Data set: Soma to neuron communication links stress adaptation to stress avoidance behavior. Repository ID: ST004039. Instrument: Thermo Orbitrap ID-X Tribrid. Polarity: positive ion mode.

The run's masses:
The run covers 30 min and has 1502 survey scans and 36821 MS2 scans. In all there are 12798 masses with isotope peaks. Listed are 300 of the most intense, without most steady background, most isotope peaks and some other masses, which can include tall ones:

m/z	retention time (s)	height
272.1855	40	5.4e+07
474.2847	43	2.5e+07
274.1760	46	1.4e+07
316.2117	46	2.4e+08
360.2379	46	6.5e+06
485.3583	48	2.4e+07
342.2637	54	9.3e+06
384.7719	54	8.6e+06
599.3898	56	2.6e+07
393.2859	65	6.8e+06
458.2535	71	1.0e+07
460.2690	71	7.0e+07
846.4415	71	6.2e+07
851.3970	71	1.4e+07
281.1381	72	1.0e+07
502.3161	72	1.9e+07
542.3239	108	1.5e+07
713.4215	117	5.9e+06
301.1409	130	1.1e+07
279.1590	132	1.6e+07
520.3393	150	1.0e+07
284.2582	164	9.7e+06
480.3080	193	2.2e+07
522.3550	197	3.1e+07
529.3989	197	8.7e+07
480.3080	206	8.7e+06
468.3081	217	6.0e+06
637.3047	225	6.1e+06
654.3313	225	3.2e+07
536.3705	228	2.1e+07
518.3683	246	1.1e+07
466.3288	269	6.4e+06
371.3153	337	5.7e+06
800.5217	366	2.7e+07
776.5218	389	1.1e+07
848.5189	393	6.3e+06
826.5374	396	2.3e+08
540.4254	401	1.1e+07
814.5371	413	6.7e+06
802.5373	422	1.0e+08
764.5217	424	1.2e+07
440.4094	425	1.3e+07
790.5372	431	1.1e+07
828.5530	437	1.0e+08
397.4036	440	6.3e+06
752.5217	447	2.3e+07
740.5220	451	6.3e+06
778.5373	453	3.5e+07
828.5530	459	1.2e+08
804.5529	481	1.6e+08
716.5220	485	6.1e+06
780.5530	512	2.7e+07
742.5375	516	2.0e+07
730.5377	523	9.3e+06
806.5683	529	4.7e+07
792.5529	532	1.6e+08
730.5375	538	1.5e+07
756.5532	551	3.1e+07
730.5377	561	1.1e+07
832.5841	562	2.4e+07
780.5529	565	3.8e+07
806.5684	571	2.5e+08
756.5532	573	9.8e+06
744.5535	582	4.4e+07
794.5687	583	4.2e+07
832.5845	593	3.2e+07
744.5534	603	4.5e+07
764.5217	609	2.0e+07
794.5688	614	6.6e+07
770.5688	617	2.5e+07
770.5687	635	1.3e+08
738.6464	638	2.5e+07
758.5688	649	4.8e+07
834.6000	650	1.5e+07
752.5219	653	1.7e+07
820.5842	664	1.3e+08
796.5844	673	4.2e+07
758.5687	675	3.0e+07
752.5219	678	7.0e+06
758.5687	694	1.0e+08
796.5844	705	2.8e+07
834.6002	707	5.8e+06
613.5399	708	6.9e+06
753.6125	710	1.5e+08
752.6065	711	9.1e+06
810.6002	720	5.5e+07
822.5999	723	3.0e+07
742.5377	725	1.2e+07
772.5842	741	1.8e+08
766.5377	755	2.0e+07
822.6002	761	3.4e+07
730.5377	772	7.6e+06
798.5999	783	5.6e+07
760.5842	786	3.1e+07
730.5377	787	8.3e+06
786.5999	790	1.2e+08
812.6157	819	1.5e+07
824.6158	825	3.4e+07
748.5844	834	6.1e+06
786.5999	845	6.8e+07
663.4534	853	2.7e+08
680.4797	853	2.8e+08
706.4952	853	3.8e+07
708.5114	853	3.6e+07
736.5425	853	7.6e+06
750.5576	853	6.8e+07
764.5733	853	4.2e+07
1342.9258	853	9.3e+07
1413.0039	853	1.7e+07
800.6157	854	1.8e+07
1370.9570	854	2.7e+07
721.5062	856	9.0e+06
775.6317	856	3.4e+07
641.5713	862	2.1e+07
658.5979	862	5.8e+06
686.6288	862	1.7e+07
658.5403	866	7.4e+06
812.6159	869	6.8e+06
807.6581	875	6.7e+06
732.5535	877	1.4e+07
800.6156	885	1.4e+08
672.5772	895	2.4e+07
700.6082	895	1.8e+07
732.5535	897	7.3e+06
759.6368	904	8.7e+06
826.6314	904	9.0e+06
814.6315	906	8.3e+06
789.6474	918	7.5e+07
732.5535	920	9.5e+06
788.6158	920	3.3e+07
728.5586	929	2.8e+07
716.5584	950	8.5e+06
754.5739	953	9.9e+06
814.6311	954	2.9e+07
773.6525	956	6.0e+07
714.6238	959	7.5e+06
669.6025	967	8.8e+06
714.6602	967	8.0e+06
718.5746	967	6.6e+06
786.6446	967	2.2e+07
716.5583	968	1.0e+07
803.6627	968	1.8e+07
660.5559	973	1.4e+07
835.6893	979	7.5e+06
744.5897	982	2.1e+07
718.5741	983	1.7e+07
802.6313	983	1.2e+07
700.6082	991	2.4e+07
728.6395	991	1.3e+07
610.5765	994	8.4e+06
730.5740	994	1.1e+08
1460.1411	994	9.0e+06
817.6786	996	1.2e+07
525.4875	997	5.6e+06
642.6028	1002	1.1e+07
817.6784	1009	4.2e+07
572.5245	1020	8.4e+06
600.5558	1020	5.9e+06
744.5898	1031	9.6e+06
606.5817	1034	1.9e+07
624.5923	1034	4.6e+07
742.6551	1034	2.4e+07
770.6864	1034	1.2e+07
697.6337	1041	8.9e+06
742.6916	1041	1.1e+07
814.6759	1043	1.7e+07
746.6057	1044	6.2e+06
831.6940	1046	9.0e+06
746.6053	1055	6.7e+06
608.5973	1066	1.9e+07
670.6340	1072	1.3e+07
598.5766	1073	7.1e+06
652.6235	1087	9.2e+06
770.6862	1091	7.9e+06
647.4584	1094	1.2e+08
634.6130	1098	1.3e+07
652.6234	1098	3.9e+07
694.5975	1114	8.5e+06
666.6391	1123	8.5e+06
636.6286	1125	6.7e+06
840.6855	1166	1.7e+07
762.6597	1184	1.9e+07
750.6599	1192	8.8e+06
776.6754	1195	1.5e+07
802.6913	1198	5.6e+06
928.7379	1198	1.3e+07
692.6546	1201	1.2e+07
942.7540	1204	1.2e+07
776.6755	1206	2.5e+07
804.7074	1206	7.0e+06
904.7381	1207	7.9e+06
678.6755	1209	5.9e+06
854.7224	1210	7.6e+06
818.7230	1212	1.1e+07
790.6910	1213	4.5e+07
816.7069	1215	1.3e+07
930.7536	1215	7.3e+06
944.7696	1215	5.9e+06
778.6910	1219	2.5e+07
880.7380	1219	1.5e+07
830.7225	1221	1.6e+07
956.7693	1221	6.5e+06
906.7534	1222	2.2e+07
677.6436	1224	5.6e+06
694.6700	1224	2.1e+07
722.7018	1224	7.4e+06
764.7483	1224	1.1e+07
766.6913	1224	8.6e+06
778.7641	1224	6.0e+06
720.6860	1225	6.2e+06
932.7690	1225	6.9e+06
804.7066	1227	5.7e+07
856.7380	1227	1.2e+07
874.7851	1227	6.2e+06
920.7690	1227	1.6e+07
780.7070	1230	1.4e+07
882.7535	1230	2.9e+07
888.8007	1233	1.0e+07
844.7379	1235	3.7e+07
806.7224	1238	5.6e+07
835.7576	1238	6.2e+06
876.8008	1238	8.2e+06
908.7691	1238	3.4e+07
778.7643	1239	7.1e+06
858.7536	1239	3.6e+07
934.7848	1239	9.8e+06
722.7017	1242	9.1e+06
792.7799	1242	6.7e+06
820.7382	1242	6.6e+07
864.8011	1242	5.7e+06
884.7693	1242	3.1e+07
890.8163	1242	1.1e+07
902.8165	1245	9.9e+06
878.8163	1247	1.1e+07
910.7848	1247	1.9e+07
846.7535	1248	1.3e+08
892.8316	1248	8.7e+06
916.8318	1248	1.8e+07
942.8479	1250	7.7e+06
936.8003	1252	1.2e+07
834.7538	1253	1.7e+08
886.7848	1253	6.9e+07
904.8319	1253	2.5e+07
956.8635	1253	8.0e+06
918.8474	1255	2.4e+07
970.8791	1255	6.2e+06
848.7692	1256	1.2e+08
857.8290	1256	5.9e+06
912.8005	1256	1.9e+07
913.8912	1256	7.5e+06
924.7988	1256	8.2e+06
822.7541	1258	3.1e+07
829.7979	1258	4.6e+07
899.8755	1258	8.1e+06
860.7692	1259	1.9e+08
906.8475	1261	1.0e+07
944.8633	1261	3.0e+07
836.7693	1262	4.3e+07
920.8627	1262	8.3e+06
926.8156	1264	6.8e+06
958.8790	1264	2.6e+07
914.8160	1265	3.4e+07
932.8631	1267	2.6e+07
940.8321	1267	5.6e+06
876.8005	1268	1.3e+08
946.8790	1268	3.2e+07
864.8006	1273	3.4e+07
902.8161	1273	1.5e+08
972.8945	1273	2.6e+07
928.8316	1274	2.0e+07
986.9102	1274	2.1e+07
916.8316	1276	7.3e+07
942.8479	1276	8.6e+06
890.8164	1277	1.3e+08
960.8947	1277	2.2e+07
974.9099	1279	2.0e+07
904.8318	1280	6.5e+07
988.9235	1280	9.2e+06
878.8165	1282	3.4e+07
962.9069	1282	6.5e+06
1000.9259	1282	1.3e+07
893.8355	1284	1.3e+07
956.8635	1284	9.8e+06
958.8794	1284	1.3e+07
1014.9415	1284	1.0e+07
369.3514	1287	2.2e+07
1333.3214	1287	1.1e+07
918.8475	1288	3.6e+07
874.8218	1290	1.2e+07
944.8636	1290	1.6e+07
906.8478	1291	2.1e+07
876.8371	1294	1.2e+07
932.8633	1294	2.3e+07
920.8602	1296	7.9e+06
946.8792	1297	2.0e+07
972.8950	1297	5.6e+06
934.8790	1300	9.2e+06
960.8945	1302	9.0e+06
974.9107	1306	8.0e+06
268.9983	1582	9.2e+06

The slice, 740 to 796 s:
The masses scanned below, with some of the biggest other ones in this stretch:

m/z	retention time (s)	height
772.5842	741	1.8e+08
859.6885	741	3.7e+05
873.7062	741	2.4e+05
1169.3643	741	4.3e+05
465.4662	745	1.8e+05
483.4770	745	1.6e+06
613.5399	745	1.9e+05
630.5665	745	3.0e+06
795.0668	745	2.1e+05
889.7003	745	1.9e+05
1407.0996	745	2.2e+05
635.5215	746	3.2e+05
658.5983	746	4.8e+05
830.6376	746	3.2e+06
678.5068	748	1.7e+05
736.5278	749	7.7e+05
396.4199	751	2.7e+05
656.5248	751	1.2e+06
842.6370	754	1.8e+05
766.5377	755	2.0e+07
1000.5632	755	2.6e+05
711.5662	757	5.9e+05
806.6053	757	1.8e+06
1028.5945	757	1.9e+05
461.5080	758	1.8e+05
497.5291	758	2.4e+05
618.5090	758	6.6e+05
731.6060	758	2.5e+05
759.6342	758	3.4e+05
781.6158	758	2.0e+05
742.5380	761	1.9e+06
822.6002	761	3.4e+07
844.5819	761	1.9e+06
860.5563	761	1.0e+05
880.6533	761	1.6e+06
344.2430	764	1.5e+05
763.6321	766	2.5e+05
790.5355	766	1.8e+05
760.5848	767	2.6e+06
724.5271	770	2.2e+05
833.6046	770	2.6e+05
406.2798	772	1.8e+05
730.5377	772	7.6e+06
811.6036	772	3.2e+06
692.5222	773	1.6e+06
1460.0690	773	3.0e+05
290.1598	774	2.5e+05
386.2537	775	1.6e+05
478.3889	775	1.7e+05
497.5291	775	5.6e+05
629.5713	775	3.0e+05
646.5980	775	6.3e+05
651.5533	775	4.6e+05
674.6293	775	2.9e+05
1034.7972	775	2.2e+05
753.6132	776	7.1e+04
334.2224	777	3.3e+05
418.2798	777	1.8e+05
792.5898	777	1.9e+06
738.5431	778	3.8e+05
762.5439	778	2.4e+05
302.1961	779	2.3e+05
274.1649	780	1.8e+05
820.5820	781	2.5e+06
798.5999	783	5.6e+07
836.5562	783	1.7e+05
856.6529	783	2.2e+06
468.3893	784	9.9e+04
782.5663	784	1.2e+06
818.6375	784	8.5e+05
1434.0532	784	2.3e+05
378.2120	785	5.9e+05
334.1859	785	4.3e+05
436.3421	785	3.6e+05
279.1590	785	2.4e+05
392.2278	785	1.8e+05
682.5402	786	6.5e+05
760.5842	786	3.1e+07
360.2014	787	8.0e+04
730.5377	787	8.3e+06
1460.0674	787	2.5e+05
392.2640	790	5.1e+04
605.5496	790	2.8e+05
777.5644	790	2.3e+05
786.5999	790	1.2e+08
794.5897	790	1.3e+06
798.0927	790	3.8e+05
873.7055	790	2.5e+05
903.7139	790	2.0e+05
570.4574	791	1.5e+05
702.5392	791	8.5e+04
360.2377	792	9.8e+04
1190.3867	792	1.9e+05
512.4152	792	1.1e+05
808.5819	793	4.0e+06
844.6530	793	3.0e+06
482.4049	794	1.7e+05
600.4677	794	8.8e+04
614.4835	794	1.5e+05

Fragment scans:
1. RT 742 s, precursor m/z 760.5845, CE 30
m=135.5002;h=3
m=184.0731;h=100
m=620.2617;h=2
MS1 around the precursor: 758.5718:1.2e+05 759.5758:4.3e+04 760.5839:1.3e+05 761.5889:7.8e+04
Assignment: C42H83NO8P+; most likely C42H82NO8P as [M+H]+. No structure assigned. (p = 0.87). Likely class: Glycerophospholipids. A better scan would help confirm this.
Peak formulas, by exact mass:
  184.0731 C5H15NO4P+

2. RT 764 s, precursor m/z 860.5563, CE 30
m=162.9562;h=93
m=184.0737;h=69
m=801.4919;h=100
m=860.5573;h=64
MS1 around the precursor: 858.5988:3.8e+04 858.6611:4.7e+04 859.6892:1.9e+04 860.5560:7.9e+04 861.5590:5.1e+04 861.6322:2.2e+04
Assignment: The ion is C47H84KNO8P+. (p = 0.94). Likely class: Glycerophospholipids. This ion alone may not settle the call.
Peak formulas, by exact mass:
  162.9562 C2H5KO4P+
  860.5573 C47H84KNO8P+ (precursor)

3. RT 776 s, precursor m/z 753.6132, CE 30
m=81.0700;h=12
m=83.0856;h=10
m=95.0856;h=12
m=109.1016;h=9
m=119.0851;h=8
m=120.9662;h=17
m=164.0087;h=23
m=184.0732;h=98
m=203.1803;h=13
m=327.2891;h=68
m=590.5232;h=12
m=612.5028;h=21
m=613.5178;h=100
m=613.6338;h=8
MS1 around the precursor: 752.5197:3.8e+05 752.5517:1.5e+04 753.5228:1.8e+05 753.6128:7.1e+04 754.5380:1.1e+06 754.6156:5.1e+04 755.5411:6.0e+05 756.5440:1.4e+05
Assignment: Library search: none. Formula: undetermined. Small ions: 119.0851 C9H11+, 95.0856 C7H11+, 83.0856 C6H11+, 81.0700 C6H9+. The spectrum may be mixed.

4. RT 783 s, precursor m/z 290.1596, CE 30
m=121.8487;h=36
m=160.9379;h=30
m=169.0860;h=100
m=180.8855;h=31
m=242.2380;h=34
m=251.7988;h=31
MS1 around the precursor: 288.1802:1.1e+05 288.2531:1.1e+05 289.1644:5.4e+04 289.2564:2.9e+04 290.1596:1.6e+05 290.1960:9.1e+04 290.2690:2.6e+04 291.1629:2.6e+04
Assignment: Ion formula probably C13H24NO6+. A better scan would help confirm this. Much of the strong signal is not assigned to this ion.

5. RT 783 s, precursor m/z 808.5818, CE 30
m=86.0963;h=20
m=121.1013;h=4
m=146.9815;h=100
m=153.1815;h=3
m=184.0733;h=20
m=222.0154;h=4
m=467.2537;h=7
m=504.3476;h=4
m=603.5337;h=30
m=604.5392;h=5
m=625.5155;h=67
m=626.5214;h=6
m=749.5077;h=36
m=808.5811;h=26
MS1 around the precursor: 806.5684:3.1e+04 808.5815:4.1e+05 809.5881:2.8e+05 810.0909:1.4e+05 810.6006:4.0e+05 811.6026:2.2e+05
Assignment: C44H84NNaO8P+; most likely C44H84NO8P as [M+Na]+. No structure assigned. (p = 0.71).
Peak formulas, by exact mass:
  86.0963 C5H12N+
  121.1013 C9H13+
  146.9815 C2H5NaO4P+
  467.2537 C23H41NaO6P+
  603.5337 C39H71O4+
  749.5077 C41H75NaO8P+ loss of C3H9N
  808.5811 C44H84NNaO8P+ (precursor)

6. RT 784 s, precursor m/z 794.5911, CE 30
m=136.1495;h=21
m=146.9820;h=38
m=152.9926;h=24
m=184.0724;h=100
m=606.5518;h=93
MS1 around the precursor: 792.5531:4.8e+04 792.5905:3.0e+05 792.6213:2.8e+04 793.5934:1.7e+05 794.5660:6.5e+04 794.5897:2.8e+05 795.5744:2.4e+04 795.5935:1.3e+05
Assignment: Ion formula probably C42H85NO10P+. A better scan would help confirm this.

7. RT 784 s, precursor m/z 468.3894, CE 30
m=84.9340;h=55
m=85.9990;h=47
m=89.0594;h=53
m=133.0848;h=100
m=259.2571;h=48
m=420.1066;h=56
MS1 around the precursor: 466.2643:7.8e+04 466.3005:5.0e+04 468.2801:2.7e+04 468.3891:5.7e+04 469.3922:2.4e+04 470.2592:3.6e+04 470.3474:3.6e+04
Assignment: Ion formula probably C24H54NO7+. A better scan would help confirm this. (p = 0.70).
Ranked candidates for C24H50O7 [M+NH4]+:
  Hexaethylene glycol monododecyl ether, CCCCCCCCCCCCOCCOCCOCCOCCOCCOCCO (0.24)
  other (0.76)

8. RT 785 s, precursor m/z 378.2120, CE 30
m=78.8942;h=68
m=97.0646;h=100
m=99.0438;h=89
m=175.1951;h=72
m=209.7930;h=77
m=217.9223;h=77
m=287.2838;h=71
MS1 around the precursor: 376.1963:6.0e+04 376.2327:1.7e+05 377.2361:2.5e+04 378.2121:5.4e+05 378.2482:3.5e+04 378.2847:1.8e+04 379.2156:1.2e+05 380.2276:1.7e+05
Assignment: Ion formula probably C17H32NO8+. A better scan would help confirm this. Much of the strong signal is not assigned to this ion.

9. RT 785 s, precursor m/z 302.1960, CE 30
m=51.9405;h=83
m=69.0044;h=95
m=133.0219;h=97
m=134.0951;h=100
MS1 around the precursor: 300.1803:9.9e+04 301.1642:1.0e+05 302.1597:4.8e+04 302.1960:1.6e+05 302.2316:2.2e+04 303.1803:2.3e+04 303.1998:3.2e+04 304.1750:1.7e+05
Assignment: Ion formula probably C15H28NO5+. A better scan would help confirm this. Much of the strong signal is not assigned to this ion.

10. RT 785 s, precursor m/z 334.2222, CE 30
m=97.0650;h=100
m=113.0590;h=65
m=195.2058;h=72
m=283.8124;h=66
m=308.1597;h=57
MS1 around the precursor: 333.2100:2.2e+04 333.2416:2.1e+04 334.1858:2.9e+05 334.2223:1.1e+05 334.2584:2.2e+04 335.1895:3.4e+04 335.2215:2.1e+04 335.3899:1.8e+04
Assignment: Ion formula probably C16H32NO6+. The spectrum may be mixed.

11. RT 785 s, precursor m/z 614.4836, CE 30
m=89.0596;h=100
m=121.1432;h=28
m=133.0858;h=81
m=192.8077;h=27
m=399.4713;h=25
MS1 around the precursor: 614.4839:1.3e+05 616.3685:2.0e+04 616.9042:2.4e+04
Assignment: C31H68NO10+; most likely C31H64O10 as [M+NH4]+. No structure assigned. (p = 0.72).
Peak formulas, by exact mass:
  89.0596 C4H9O2+
  133.0858 C6H13O3+
Ranked candidates for C31H64O10 [M+NH4]+:
  CCCCCCCCCCCCCOCCOCCOCCOCCOCCOCCOCCOCCOCCO (0.26)
  other (0.74)

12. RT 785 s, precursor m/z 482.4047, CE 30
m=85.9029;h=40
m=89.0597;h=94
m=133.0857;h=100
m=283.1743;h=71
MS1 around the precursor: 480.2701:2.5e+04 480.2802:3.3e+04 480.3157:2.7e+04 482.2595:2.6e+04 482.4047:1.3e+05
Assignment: C25H56NO7+; most likely C25H52O7 as [M+NH4]+. No structure assigned. (p = 0.87). Likely class: Organooxygen compounds. A better scan would help confirm this.
Peak formulas, by exact mass:
  283.1743 C12H27O7+ loss of C13H29N
Ranked candidates for C25H52O7 [M+NH4]+:
  CCCCCCCCCCCCCOCCOCCOCCOCCOCCOCCO (0.25)
  CCCCCCCCCCCC(C)OCCOCCOCCOCCOCCOCCO (in silico) (0.05)
  other (0.70)

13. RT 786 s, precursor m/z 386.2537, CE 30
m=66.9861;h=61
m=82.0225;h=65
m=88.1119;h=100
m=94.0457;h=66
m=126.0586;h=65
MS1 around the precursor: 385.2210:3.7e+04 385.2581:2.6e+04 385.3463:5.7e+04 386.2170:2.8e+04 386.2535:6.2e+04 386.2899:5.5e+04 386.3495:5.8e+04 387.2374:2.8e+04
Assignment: Ion formula probably C20H36NO6+. A better scan would help confirm this. Much of the strong signal is not assigned to this ion. The spectrum may be mixed.

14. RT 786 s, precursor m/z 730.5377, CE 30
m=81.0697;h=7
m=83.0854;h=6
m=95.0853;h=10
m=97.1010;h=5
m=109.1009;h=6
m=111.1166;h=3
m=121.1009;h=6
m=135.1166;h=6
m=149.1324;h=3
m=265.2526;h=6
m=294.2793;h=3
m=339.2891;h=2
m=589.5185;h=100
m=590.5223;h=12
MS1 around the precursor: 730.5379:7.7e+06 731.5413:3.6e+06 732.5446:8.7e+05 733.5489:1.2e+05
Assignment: [M+H]+ of PE 35:2, C40H76NO8P (rule-based lipid annotation). Sum composition; the individual chains are not resolved.
Peak formulas, by exact mass:
  81.0697 C6H9+
  83.0854 C6H11+
  95.0853 C7H11+
  97.1010 C7H13+
  109.1009 C8H13+
  121.1009 C9H13+
  135.1166 C10H15+
  265.2526 C18H33O+
  589.5185 C38H69O4+ loss of C2H8NO4P

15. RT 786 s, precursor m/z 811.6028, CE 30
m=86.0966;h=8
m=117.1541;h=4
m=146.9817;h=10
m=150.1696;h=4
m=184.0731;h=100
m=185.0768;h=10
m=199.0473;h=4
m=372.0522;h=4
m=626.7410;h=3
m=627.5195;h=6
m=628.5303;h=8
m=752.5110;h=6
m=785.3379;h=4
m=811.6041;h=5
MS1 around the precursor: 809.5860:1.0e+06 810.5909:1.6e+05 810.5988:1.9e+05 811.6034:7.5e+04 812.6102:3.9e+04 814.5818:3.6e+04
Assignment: [M+H]+ of PC 38:4, C46H84NO8P. The selected precursor is its M+1 isotope peak. (p = 0.91)

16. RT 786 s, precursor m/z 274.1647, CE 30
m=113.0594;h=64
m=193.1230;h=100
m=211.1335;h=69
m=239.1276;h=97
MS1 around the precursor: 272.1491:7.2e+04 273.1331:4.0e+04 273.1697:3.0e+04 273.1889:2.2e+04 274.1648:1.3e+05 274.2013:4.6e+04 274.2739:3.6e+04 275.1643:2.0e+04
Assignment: C13H24NO5+; most likely C13H20O5 as [M+NH4]+. No structure assigned.

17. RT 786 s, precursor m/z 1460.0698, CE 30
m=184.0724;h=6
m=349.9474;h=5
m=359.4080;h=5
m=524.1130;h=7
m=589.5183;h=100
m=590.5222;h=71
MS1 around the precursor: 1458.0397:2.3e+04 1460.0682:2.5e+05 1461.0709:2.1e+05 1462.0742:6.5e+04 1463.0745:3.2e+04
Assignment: Elutes with scan 14, and the two masses fit one molecule, C40H76NO8P, as [M+H]+ there and [2M+H]+ here. The ion is then C80H153N2O16P2+.

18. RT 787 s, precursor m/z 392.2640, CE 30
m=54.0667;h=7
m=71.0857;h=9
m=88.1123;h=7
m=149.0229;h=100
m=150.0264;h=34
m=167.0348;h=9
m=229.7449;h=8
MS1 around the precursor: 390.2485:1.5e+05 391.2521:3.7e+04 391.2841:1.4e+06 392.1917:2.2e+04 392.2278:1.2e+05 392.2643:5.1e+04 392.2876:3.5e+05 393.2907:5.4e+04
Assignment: Ion formula probably C19H38NO7+. This spectrum alone may not be enough to confirm it. (p = 0.64) The spectrum may be mixed.
Peak formulas, by exact mass:
  71.0857 C5H11+
  149.0229 C8H5O3+

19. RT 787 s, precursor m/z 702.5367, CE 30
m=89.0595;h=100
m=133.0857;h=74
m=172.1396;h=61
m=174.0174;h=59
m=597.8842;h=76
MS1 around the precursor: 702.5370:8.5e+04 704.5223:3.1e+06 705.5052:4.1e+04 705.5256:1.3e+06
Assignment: Ion formula probably C35H76NO12+. A better scan would help confirm this. (p = 0.79).
Peak formulas, by exact mass:
  89.0595 C4H9O2+
  133.0857 C6H13O3+

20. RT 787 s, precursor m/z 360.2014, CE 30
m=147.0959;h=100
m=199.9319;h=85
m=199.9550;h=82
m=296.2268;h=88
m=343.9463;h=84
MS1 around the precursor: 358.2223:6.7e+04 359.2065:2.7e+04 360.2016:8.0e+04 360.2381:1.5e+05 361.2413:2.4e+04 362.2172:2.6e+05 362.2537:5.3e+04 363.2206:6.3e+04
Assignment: Ion formula probably C17H30NO7+. This ion alone may not settle the call. Much of the strong signal is not assigned to this ion. The spectrum may be mixed.

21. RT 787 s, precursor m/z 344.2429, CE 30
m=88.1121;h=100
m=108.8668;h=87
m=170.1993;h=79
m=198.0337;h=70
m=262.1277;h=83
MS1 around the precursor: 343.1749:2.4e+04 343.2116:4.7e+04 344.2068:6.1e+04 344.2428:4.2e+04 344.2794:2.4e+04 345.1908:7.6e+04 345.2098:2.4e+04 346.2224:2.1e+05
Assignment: Ion formula probably C18H34NO5+. Much of the strong signal is not assigned to this ion. The spectrum may be mixed.

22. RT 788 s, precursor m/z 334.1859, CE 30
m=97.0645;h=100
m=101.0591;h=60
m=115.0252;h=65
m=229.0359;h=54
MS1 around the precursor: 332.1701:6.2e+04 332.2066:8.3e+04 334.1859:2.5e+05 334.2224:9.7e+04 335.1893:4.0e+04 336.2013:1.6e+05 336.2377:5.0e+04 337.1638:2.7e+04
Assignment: Ion formula probably C15H28NO7+. A better scan would help confirm this. (p = 0.90).
Peak formulas, by exact mass:
  97.0645 C6H9O+
  101.0591 C5H9O2+

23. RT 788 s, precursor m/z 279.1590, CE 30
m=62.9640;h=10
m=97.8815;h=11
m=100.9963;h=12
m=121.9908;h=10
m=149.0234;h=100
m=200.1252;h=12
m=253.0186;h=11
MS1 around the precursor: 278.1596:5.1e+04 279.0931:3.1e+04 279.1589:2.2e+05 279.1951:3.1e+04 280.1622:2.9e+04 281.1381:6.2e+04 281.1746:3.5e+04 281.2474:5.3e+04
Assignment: Ion formula probably C16H23O4+. (p = 0.82). Likely class: Benzene and substituted derivatives.
Peak formulas, by exact mass:
  149.0234 C8H5O3+ loss of C8H18O
Ranked candidates for C16H22O4 [M+H]+:
  Diisobutyl phthalate, CC(C)COC(=O)c1ccccc1C(=O)OCC(C)C (0.13)
  Dibutyl phthalate, CCCCOC(=O)c1ccccc1C(=O)OCCCC (0.04)
  Octyl hydrogen phthalate, CCCCCCCCOC(=O)c1ccccc1C(=O)O (0.03)
  other (0.80)

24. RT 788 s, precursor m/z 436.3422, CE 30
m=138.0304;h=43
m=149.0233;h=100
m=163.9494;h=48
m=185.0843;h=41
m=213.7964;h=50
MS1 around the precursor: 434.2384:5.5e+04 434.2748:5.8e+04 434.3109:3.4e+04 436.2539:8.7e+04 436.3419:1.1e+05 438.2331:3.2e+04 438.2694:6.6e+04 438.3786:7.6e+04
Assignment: Ion formula probably C26H46NO4+. A better scan would help confirm this. (p = 0.83).
Peak formulas, by exact mass:
  138.0304 C7H6O3+•
  149.0233 C8H5O3+

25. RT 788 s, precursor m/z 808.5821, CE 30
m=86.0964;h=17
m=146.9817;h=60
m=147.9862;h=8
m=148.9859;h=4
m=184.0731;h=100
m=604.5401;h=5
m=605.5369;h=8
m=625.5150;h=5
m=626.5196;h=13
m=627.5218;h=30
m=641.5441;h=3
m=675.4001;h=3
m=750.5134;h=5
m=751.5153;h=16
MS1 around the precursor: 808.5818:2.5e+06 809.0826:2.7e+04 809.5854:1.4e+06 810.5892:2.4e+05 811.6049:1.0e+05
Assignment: Ion formula probably C44H84NNaO8P+. (p = 0.53).
Peak formulas, by exact mass:
  86.0964 C5H12N+
  146.9817 C2H5NaO4P+

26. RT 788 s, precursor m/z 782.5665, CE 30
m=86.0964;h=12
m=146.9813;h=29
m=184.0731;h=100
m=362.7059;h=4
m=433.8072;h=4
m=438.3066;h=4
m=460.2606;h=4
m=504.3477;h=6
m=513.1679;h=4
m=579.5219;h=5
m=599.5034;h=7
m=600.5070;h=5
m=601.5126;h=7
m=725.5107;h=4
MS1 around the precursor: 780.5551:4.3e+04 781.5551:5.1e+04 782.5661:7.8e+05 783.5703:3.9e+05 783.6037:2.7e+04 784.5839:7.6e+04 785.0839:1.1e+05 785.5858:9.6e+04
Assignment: The ion is C42H82NNaO8P+. (p = 0.93). Likely class: Glycerophospholipids. A better scan would help confirm this.
Peak formulas, by exact mass:
  86.0964 C5H12N+
  146.9813 C2H5NaO4P+
  599.5034 C39H67O4+
  600.5070 C33H72NNaO4P+ loss of C9H10O4

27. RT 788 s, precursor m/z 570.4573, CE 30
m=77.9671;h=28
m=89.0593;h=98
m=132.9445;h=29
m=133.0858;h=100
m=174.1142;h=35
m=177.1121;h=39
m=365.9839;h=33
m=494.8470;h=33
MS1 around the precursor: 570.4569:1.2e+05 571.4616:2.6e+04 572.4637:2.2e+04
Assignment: Ion formula probably C29H64NO9+. (p = 0.55).
Peak formulas, by exact mass:
  89.0593 C4H9O2+
  133.0858 C6H13O3+
  177.1121 C8H17O4+

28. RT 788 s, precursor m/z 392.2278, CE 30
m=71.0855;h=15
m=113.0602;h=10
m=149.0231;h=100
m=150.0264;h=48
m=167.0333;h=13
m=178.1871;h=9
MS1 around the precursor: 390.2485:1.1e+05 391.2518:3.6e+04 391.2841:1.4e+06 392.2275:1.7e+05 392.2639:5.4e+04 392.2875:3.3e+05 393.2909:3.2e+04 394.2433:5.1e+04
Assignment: Ion formula probably C18H34NO8+. This spectrum alone may not be enough to confirm it. (p = 0.66) The spectrum may be mixed.
Peak formulas, by exact mass:
  71.0855 C5H11+
  113.0602 C6H9O2+
  149.0231 C8H5O3+
  167.0333 C8H7O4+

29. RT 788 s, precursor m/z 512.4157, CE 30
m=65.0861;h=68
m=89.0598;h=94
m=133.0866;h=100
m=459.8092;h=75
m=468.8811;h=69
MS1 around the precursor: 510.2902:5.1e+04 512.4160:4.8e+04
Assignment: Ion formula probably C26H58NO8+. Much of the strong signal is not assigned to this ion.

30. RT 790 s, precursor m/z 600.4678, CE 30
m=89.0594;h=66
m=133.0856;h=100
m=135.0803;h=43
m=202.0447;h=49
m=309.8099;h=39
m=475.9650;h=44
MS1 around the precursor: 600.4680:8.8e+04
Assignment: [M+NH4]+ of C30H62O10; a weak lead is Polidocanol, CCCCCCCCCCCCOCCOCCOCCOCCOCCOCCOCCOCCOCCO or something close to it. (p = 0.58).
Peak formulas, by exact mass:
  89.0594 C4H9O2+
  133.0856 C6H13O3+
  135.0803 C9H11O+

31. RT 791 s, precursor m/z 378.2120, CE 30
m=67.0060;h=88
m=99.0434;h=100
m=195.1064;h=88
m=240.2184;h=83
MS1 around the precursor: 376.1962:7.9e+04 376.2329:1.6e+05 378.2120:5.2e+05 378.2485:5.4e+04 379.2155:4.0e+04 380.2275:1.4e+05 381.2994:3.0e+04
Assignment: The ion is C17H32NO8+. A better scan would help confirm this. (p = 0.92).
Peak formulas, by exact mass:
  67.0060 C3HNO+•
  99.0434 C5H7O2+

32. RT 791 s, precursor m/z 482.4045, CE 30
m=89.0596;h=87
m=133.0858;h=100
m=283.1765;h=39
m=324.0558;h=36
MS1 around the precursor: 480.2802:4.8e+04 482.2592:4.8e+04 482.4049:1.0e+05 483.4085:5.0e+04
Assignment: C25H56NO7+; most likely C25H52O7 as [M+NH4]+. No structure assigned. A better scan would help confirm this. (p = 0.92)

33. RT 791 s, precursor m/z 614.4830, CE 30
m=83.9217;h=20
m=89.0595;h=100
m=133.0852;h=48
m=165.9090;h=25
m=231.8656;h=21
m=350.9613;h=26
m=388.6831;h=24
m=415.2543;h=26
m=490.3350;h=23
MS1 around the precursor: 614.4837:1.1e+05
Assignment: Ion formula probably C31H68NO10+.

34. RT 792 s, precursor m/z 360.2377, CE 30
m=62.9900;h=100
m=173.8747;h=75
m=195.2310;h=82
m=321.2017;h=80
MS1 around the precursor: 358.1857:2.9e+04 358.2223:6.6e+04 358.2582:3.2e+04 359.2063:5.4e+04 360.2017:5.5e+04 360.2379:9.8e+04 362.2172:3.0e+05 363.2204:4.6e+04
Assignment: Ion formula probably C18H34NO6+. A better scan would help confirm this. Much of the strong signal is not assigned to this ion.

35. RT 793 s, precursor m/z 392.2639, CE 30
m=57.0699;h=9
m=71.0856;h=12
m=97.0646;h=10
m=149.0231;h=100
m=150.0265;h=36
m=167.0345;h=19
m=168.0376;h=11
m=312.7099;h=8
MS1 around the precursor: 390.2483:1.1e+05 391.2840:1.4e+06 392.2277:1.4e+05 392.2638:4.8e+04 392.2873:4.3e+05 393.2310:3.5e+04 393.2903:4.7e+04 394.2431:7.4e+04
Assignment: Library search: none. Formula: undetermined. Small ions: 97.0646 C6H9O+, 71.0856 C5H11+, 57.0699 C4H9+. The spectrum may be mixed.

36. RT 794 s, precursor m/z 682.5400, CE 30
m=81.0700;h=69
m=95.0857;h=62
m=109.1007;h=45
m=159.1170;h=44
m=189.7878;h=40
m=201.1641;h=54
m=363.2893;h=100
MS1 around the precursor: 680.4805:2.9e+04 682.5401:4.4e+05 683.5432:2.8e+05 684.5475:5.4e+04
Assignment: C43H72NO5+; most likely C43H68O5 as [M+NH4]+. No structure assigned. (p = 0.89).
Peak formulas, by exact mass:
  81.0700 C6H9+
  95.0857 C7H11+
  109.1007 C8H13+
  159.1170 C12H15+
  201.1641 C15H21+
  363.2893 C23H39O3+

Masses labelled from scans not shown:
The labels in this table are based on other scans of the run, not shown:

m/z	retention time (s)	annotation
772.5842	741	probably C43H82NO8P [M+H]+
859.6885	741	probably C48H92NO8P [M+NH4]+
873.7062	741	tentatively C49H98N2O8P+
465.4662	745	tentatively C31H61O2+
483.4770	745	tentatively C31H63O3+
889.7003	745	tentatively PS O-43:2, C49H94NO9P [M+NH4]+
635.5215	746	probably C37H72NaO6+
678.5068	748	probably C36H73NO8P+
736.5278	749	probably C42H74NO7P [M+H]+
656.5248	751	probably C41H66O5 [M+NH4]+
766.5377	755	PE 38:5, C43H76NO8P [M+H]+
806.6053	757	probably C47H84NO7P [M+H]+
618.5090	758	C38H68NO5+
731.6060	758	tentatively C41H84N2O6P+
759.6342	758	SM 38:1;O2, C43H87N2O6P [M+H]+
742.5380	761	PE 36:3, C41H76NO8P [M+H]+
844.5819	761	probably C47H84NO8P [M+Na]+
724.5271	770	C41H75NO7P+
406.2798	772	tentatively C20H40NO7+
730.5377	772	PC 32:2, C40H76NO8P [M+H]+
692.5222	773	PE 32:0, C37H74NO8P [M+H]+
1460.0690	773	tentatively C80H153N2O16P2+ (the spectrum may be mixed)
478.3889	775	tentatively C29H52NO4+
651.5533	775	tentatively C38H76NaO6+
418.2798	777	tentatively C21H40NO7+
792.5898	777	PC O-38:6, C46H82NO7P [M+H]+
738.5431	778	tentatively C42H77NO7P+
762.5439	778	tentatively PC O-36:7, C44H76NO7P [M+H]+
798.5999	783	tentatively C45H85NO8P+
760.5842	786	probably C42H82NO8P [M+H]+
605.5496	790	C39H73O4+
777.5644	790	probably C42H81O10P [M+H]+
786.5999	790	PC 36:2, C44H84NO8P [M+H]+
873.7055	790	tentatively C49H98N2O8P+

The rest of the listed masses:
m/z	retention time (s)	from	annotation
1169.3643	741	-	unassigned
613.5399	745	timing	probably [M+H]+ of the molecule that gives 635.5215 (C37H72O6)
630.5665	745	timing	probably [M+NH4]+ of the molecule that gives 635.5215 (C37H72O6)
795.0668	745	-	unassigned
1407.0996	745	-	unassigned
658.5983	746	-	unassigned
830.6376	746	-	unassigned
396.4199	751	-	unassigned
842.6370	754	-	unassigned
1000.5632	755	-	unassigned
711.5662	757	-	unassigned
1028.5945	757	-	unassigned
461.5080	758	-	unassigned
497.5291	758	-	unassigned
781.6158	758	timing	probably [M+Na]+ of the molecule that gives 759.6342 (SM 38:1;O2)
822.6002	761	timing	probably [M+H]+ of the molecule that gives 844.5819 (C47H84NO8P)
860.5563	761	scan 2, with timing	probably [M+K]+ of the molecule that gives 844.5819 (C47H84NO8P)
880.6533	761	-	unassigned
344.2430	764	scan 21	tentatively C18H34NO5+ (the spectrum may be mixed)
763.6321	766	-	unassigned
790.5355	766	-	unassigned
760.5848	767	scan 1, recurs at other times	probably C42H82NO8P [M+H]+ (perhaps background, or a peak's tail)
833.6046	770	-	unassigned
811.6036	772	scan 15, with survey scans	probably an isotope peak of 810.6002
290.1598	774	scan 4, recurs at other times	tentatively C13H24NO6+ (the spectrum may be mixed) (perhaps background, or a peak's tail)
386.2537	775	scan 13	tentatively C20H36NO6+ (the spectrum may be mixed)
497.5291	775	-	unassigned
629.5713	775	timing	probably [M+H]+ of the molecule that gives 651.5533 (tentatively C38H76O6)
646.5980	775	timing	probably [M+NH4]+ of the molecule that gives 651.5533 (tentatively C38H76O6)
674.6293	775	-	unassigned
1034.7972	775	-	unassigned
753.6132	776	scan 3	unassigned
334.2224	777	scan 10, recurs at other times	tentatively C16H32NO6+ (the spectrum may be mixed) (perhaps background, or a peak's tail)
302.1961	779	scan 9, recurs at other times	tentatively C15H28NO5+ (the spectrum may be mixed) (perhaps background, or a peak's tail)
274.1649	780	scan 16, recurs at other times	probably C13H20O5 [M+NH4]+ (perhaps background, or a peak's tail)
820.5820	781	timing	probably [M+Na]+ of the molecule that gives 798.5999 (tentatively C45H84NO8P)
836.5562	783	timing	probably [M+K]+ of the molecule that gives 798.5999 (tentatively C45H84NO8P)
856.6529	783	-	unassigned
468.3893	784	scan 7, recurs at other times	tentatively C24H54NO7+ (perhaps background, or a peak's tail)
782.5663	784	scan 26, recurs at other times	probably C42H82NNaO8P+ (perhaps background, or a peak's tail)
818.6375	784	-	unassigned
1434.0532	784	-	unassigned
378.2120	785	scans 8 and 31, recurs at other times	tentatively C17H32NO8+ (the spectrum may be mixed) (perhaps background, or a peak's tail)
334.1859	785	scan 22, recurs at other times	tentatively C15H28NO7+ (perhaps background, or a peak's tail)
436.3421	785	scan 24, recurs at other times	tentatively C26H46NO4+ (perhaps background, or a peak's tail)
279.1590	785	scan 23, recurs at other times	tentatively C16H23O4+ (perhaps background, or a peak's tail)
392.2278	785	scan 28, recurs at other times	tentatively C18H34NO8+ (the spectrum may be mixed) (perhaps background, or a peak's tail)
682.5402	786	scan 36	probably C43H68O5 [M+NH4]+
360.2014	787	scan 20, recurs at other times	tentatively C17H30NO7+ (the spectrum may be mixed) (perhaps background, or a peak's tail)
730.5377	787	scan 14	PE 35:2, C40H76NO8P [M+H]+
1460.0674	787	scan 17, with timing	probably [2M+H]+ of the molecule that gives 730.5377 (PE 35:2)
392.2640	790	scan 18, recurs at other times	tentatively C19H38NO7+ (the spectrum may be mixed) (perhaps background, or a peak's tail)
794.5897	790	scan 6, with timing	probably [M+NH4]+ of the molecule that gives 777.5644 (C42H81O10P)
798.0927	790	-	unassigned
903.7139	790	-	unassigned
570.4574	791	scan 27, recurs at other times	tentatively C29H64NO9+ (perhaps background, or a peak's tail)
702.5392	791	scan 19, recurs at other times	tentatively C35H76NO12+ (perhaps background, or a peak's tail)
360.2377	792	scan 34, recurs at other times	tentatively C18H34NO6+ (the spectrum may be mixed) (perhaps background, or a peak's tail)
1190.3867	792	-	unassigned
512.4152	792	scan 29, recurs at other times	tentatively C26H58NO8+ (the spectrum may be mixed) (perhaps background, or a peak's tail)
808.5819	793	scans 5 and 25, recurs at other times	probably C44H84NO8P [M+Na]+ (perhaps background, or a peak's tail)
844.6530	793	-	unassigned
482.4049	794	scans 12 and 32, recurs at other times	probably C25H52O7 [M+NH4]+ (perhaps background, or a peak's tail)
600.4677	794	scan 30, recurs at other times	tentatively Polidocanol or an isomer, C30H62O10 [M+NH4]+, usually a lab contaminant (perhaps background, or a peak's tail)
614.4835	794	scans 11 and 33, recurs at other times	probably C31H64O10 [M+NH4]+ (perhaps background, or a peak's tail)

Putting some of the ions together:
- At 746 s, 3 masses probably come from one molecule, C37H72O6: 635.5215 [M+Na]+, 613.5399 [M+H]+ and 630.5665 [M+NH4]+.
- At 758 s, 2 masses probably come from one molecule, SM 38:1;O2 (C43H87N2O6P): 759.6342 [M+H]+ and 781.6158 [M+Na]+.
- At 761 s, 3 masses probably come from one molecule, C47H84NO8P: 844.5819 [M+Na]+, 822.6002 [M+H]+ and 860.5563 [M+K]+.
- At 775 s, 3 masses probably come from one molecule, C38H76O6: 651.5533 [M+Na]+, 629.5713 [M+H]+ and 646.5980 [M+NH4]+.
- At 783 s, 3 masses probably come from one molecule, C45H84NO8P: 798.5999 [M+H]+, 820.5820 [M+Na]+ and 836.5562 [M+K]+.
- At 787 s, 2 masses probably come from one molecule, PE 35:2 (C40H76NO8P): 730.5377 [M+H]+ and 1460.0674 [2M+H]+.
- At 790 s, 2 masses probably come from one molecule, C42H81O10P: 777.5644 [M+H]+ and 794.5897 [M+NH4]+.